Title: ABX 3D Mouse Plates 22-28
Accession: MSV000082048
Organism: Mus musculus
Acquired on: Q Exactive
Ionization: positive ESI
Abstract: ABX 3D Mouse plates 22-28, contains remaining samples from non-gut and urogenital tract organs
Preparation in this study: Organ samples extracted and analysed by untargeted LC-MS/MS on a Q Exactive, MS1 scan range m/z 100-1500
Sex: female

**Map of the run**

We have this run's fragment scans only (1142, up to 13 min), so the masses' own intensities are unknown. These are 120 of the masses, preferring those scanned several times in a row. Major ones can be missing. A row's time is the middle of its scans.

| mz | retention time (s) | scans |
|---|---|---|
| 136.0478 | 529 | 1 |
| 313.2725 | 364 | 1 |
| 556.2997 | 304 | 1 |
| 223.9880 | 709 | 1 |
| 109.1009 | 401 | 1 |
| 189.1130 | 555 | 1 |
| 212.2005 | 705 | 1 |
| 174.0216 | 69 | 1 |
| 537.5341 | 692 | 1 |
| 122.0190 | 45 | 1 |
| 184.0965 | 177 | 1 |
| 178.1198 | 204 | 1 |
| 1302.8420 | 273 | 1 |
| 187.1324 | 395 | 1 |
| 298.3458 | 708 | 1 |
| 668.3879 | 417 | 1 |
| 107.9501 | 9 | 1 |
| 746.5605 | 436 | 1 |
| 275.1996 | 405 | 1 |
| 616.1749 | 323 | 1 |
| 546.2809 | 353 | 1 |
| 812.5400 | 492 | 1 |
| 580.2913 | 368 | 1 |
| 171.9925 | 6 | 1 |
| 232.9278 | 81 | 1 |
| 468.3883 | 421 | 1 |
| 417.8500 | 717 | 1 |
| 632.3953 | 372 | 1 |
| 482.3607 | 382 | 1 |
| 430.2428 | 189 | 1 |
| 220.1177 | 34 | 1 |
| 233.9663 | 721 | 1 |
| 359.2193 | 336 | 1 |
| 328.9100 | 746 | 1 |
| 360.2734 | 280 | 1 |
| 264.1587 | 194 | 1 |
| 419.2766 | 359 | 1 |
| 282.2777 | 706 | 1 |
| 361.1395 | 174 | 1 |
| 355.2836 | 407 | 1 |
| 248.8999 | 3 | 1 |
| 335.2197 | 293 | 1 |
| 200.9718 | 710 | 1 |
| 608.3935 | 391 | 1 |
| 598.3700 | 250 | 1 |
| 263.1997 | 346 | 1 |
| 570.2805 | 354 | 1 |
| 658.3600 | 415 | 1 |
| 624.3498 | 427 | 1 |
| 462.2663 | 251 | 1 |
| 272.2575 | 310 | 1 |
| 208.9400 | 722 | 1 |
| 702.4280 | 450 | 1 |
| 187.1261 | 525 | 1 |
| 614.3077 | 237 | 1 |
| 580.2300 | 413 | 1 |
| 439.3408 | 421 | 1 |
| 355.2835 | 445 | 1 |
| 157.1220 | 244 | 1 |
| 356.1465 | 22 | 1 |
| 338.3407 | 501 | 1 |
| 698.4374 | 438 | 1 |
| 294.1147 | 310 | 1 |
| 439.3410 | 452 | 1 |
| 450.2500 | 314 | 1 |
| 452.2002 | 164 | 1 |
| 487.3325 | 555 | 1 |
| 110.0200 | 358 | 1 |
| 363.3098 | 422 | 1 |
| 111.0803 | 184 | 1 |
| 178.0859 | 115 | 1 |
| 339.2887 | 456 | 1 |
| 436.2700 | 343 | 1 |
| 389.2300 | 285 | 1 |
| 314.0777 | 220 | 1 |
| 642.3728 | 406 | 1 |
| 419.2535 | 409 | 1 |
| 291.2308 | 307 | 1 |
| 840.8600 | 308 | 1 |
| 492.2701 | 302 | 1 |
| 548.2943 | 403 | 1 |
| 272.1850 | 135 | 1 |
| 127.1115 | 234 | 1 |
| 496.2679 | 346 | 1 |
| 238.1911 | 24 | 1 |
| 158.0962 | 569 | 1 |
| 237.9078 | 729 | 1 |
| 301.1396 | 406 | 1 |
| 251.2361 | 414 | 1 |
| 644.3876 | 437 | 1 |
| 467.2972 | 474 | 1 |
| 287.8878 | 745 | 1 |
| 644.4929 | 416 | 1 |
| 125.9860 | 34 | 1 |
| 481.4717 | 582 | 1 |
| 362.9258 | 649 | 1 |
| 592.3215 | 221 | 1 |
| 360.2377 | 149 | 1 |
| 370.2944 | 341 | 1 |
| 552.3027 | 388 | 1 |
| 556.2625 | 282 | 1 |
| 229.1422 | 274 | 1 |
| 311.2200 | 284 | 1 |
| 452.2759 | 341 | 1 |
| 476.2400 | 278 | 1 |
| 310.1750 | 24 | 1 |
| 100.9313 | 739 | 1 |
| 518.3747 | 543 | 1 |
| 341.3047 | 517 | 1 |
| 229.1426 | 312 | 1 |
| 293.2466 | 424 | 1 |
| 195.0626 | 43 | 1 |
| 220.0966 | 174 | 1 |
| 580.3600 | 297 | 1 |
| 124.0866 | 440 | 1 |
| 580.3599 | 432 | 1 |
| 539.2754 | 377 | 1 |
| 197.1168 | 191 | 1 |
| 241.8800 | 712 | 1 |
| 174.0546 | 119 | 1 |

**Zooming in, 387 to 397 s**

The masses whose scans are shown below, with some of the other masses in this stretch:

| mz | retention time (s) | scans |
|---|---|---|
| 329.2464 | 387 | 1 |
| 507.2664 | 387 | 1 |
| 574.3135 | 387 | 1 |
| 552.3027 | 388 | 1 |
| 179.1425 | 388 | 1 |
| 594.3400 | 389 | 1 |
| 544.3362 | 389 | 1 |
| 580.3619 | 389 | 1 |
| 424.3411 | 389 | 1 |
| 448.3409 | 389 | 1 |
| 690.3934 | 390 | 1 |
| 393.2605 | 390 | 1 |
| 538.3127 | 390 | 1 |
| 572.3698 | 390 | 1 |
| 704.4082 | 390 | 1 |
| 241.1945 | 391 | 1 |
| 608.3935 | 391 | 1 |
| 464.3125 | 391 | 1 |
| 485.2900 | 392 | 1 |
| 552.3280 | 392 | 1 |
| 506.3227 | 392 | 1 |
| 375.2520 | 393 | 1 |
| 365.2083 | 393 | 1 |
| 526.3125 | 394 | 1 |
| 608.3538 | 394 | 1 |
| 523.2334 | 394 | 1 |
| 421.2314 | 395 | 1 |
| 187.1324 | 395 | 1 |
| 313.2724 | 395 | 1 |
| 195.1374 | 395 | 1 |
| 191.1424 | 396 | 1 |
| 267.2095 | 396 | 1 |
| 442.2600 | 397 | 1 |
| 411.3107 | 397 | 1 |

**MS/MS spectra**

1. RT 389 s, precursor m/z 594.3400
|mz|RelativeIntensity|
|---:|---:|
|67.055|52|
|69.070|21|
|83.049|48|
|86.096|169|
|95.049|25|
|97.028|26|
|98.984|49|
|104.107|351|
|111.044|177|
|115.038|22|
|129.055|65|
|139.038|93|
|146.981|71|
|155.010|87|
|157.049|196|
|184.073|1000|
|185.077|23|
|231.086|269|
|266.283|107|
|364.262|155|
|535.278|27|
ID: Best ion formula, uncertain: C28H53NO10P+.
Peak assignments:
  266.283 C18H36N+
  231.086 C10H15O6+
  184.073 C5H15NO4P+
  157.049 C7H9O4+
  155.010 C3H8O5P+
  139.038 C7H7O3+
  129.055 C6H9O3+
  111.044 C6H7O2+
  104.107 C5H14NO+
  98.984 H4O4P+
  86.096 C5H12N+
  83.049 C5H7O+
  67.055 C5H7+

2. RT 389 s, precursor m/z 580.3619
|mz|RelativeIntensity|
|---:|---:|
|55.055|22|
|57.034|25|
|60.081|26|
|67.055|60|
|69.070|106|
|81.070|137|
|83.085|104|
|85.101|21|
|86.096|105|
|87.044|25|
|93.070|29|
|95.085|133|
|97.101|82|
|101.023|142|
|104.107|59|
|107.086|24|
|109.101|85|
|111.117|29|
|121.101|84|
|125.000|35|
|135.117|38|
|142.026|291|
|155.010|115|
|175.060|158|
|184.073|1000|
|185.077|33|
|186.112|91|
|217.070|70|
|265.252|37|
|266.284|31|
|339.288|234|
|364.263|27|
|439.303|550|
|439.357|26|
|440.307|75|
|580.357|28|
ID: Best ion formula, uncertain: C28H55NO9P+. A better scan would help confirm this.
Peak assignments:
  580.357 precursor
  439.303 C25H43O6+
  339.288 C21H39O3+
  217.070 C9H13O6+
  186.112 C9H16NO3+
  184.073 C5H15NO4P+
  175.060 C7H11O5+
  155.010 C3H8O5P+
  142.026 C2H9NO4P+
  121.101 C9H13+
  109.101 C8H13+
  104.107 C5H14NO+
  101.023 C4H5O3+
  97.101 C7H13+
  95.085 C7H11+
  86.096 C5H12N+
  83.085 C6H11+
  81.070 C6H9+
  69.070 C5H9+
  67.055 C5H7+

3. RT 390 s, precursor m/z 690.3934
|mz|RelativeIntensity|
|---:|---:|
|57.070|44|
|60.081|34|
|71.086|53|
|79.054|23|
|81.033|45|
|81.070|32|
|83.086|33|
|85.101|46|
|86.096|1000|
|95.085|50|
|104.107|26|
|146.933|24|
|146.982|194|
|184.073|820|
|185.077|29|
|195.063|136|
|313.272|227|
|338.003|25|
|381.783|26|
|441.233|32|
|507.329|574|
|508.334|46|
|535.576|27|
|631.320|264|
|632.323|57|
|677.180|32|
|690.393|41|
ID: Tentatively the lipid PC 24:1;O3 (C32H62NO11P, [M+Na]+).
Peak assignments:
  690.393 precursor
  631.320 C29H53NaO11P+ loss of C3H9N
  507.329 C27H48NaO7+ loss of C5H14NO4P
  313.272 C19H37O3+
  195.063 C8H12NaO4+
  146.982 C2H5NaO4P+
  95.085 C7H11+
  86.096 C5H12N+
  85.101 C6H13+
  81.033 C5H5O+
  71.086 C5H11+
  57.070 C4H9+

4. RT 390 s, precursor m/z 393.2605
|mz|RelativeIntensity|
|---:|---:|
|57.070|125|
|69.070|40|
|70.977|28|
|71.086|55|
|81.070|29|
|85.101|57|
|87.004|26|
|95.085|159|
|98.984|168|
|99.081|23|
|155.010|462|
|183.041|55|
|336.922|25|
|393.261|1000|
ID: Best ion formula, uncertain: C21H38NaO5+. This ion alone may not settle the call.
Peak assignments:
  393.261 precursor
  95.085 C7H11+
  85.101 C6H13+
  81.070 C6H9+
  71.086 C5H11+
  69.070 C5H9+
  57.070 C4H9+

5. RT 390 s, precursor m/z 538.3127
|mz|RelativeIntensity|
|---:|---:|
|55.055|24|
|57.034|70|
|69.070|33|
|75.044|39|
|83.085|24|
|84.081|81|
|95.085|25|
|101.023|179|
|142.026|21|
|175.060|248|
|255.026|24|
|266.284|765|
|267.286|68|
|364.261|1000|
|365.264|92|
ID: Tentatively the lipid PE O-20:2;O2 (C25H48NO9P, [M+H]+).
Peak assignments:
  364.261 C18H39NO4P+ loss of C7H10O5
  266.284 C18H36N+
  175.060 C7H11O5+
  101.023 C4H5O3+
  84.081 C5H10N+
  57.034 C3H5O+

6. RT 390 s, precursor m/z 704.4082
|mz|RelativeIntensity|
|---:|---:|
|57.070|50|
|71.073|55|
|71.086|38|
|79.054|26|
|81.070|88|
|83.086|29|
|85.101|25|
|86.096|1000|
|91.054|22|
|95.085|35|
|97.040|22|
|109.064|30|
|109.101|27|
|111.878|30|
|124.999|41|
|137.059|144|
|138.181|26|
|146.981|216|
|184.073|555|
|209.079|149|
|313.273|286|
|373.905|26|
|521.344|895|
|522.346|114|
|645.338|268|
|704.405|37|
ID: Tentatively the lipid PC 25:1;O3 (C33H64NO11P, [M+Na]+).
Peak assignments:
  704.405 precursor
  645.338 C30H55NaO11P+ loss of C3H9N
  521.344 C28H50NaO7+ loss of C5H14NO4P
  313.273 C19H37O3+
  209.079 C9H14NaO4+
  146.981 C2H5NaO4P+
  137.059 C8H9O2+
  86.096 C5H12N+
  81.070 C6H9+
  57.070 C4H9+

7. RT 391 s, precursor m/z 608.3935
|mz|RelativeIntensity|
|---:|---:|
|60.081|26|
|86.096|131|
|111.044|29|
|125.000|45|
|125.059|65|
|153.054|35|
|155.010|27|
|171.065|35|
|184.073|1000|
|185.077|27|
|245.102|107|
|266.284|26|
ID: Tentatively the lipid PC 22:1;O (C30H58NO9P, [M+H]+). A better scan would help confirm this.
Peak assignments:
  245.102 C11H17O6+
  184.073 C5H15NO4P+
  125.059 C7H9O2+
  125.000 C2H6O4P+
  86.096 C5H12N+

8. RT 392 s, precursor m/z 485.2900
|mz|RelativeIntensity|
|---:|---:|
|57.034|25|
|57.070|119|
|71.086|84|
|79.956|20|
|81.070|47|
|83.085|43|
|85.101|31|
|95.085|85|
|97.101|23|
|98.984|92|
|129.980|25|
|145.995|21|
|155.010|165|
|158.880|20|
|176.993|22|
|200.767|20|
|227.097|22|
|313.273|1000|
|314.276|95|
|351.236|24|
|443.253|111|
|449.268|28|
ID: Small ions: 95.085 C7H11+, 71.086 C5H11+, 57.070 C4H9+.

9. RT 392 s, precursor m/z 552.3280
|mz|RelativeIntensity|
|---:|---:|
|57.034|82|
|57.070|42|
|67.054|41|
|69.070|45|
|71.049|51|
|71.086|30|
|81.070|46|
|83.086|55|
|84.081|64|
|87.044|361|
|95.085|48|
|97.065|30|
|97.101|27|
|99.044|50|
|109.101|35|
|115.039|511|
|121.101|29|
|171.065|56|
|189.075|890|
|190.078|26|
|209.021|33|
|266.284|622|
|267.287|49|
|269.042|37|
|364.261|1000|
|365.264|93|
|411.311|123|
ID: Best ion formula, uncertain: C26H51NO9P+.
Peak assignments:
  411.311 C24H43O5+ loss of C2H8NO4P
  364.261 C18H39NO4P+ loss of C8H12O5
  266.284 C18H36N+
  189.075 C8H13O5+
  171.065 C8H11O4+
  115.039 C5H7O3+
  99.044 C5H7O2+
  95.085 C7H11+
  87.044 C4H7O2+
  84.081 C5H10N+
  83.086 C6H11+
  81.070 C6H9+
  71.049 C4H7O+
  69.070 C5H9+
  67.054 C5H7+
  57.070 C4H9+
  57.034 C3H5O+

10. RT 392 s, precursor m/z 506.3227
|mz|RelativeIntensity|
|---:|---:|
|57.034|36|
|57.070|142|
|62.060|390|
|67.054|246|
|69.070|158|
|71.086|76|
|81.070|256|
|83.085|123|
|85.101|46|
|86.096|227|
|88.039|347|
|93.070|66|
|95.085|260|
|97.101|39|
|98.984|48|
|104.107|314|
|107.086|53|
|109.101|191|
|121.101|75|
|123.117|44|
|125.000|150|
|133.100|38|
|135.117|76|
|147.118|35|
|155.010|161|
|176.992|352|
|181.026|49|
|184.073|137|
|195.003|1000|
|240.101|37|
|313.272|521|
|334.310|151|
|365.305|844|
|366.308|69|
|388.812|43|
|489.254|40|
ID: Ion formula C25H49NO7P+; adduct and structure open.
Peak assignments:
  365.305 C23H41O3+ loss of C2H8NO4P
  334.310 C22H40NO+ loss of C3H9O6P
  184.073 C5H15NO4P+
  181.026 C5H10O5P+
  155.010 C3H8O5P+
  135.117 C10H15+
  125.000 C2H6O4P+
  123.117 C9H15+
  121.101 C9H13+
  109.101 C8H13+
  107.086 C8H11+
  104.107 C5H14NO+
  98.984 H4O4P+
  95.085 C7H11+
  93.070 C7H9+
  88.039 C3H6NO2+
  86.096 C5H12N+
  85.101 C6H13+
  83.085 C6H11+
  81.070 C6H9+
  71.086 C5H11+
  69.070 C5H9+
  67.054 C5H7+
  62.060 C2H8NO+
  57.070 C4H9+

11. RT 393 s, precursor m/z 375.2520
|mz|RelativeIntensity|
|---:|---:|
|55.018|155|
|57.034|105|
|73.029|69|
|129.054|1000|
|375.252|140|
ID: Best ion formula, uncertain: C23H35O4+. A better scan would help confirm this.
Peak assignments:
  375.252 precursor
  129.054 C6H9O3+
  73.029 C3H5O2+
  57.034 C3H5O+
  55.018 C3H3O+

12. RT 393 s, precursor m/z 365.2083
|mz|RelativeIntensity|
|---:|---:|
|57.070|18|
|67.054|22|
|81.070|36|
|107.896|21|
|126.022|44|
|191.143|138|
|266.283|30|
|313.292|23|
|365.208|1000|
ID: Best ion formula, uncertain: C22H30NaO3+. A better scan would help confirm this.
Peak assignments:
  365.208 precursor
  191.143 C13H19O+ loss of C9H11NaO2
  81.070 C6H9+
  67.054 C5H7+
  57.070 C4H9+
Ranked candidates for C22H30O3 [M+Na]+:
  0.10 megestrol, CC(=O)C1(O)CCC2C3C=C(C)C4=CC(=O)CCC4(C)C3CCC21C
  0.90 something else

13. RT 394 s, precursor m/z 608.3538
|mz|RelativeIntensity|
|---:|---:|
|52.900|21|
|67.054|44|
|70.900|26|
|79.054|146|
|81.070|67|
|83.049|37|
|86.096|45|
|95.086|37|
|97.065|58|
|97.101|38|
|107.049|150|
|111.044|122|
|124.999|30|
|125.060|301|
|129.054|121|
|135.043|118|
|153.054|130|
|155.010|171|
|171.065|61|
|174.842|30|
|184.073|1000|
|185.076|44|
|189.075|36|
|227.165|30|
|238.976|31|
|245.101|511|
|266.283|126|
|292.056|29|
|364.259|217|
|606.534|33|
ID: Tentative formulas, best first: C29H55NO10P+, score 0.77; C34H51NNaO7+, score 0.12. The first would be C29H54NO10P as [M+H]+. If C29H55NO10P+: assigned ions: 364.259 C18H39NO4P+, 266.283 C18H36N+, 245.101 C11H17O6+, 184.073 C5H15NO4P+, 171.065 C8H11O4+, 155.010 C3H8O5P+, 153.054 C8H9O3+, 135.043 C8H7O2+, 129.054 C6H9O3+, 125.060 C7H9O2+, 111.044 C6H7O2+, 107.049 C7H7O+, 97.065 C6H9O+, 86.096 C5H12N+, 81.070 C6H9+, 79.054 C6H7+, 67.054 C5H7+.

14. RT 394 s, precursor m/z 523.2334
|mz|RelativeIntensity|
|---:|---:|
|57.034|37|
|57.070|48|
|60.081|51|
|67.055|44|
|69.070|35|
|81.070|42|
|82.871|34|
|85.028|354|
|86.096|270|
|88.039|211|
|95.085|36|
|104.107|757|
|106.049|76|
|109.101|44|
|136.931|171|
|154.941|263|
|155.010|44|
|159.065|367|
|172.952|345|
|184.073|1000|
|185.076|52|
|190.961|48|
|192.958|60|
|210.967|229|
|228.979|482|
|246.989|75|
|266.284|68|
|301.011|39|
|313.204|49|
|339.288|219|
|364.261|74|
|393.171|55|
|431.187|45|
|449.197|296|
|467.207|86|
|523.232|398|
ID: Small ions: 159.065 C7H11O4+, 106.049 C3H8NO3+, 104.107 C5H14NO+, 88.039 C3H6NO2+, 86.096 C5H12N+, 85.028 C4H5O2+, 60.081 C3H10N+.

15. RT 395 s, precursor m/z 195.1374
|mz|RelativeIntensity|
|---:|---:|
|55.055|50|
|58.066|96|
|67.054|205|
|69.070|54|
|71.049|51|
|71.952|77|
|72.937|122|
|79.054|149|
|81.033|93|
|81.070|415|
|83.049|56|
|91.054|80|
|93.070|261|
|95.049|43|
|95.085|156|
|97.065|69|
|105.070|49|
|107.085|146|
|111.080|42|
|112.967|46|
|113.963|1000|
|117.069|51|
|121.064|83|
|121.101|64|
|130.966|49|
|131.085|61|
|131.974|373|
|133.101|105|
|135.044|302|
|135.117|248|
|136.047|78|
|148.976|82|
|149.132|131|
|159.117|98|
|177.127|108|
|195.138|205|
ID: Likely formula C12H18O2 ([M+H]+, ion C12H19O2+).
Peak assignments:
  195.138 precursor
  177.127 C12H17O+ loss of H2O
  159.117 C12H15+ loss of 2 H2O
  149.132 C11H17+ loss of CH2O2
  135.117 C10H15+ loss of C2H4O2
  133.101 C10H13+ loss of C2H6O2
  131.085 C10H11+
  121.101 C9H13+ loss of C3H6O2
  121.064 C8H9O+ loss of C4H10O
  117.069 C9H9+
  111.080 C7H11O+ loss of C5H8O
  107.085 C8H11+ loss of C4H8O2
  105.070 C8H9+ loss of C4H10O2
  97.065 C6H9O+ loss of C6H10O
  95.085 C7H11+ loss of C5H8O2
  95.049 C6H7O+ loss of C6H12O
  93.070 C7H9+ loss of C5H10O2
  91.054 C7H7+ loss of C5H12O2
  83.049 C5H7O+ loss of C7H12O
  81.070 C6H9+ loss of C6H10O2
  81.033 C5H5O+ loss of C7H14O
  79.054 C6H7+ loss of C6H12O2
  71.049 C4H7O+ loss of C8H12O
  69.070 C5H9+ loss of C7H10O2
  67.054 C5H7+ loss of C7H12O2
  55.055 C4H7+ loss of C8H12O2

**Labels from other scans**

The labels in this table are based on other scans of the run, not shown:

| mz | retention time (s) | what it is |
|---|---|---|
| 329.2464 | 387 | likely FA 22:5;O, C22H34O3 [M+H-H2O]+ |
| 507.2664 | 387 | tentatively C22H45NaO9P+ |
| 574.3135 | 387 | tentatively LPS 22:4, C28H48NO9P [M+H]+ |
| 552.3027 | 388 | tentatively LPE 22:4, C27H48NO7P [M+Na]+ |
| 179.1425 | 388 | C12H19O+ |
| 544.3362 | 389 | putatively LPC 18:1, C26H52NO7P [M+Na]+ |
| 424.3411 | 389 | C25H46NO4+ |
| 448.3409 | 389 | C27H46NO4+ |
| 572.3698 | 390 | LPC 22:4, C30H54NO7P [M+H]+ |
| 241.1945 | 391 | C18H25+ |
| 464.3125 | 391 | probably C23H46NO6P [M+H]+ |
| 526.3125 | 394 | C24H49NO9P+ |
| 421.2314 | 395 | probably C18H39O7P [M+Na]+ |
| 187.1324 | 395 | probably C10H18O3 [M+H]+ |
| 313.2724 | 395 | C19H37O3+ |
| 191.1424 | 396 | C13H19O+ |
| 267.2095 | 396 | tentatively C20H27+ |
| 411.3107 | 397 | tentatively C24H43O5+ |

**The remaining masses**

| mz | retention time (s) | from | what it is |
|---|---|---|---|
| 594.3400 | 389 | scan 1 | tentatively C28H53NO10P+ |
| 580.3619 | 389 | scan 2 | tentatively C28H55NO9P+ |
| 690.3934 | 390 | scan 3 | tentatively PC 24:1;O3, C32H62NO11P [M+Na]+ |
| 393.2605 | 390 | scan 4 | tentatively C21H38NaO5+ |
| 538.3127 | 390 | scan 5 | tentatively PE O-20:2;O2, C25H48NO9P [M+H]+ |
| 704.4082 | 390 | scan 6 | tentatively PC 25:1;O3, C33H64NO11P [M+Na]+ |
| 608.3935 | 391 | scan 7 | tentatively PC 22:1;O, C30H58NO9P [M+H]+ |
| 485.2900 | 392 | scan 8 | unknown |
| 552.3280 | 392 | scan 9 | tentatively C26H51NO9P+ |
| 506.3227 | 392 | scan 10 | C25H49NO7P+ |
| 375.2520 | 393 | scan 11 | tentatively C23H35O4+ |
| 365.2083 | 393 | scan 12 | tentatively C22H30NaO3+ |
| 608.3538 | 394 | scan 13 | unknown |
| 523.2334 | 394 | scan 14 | unknown |
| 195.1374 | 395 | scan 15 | probably C12H18O2 [M+H]+ |
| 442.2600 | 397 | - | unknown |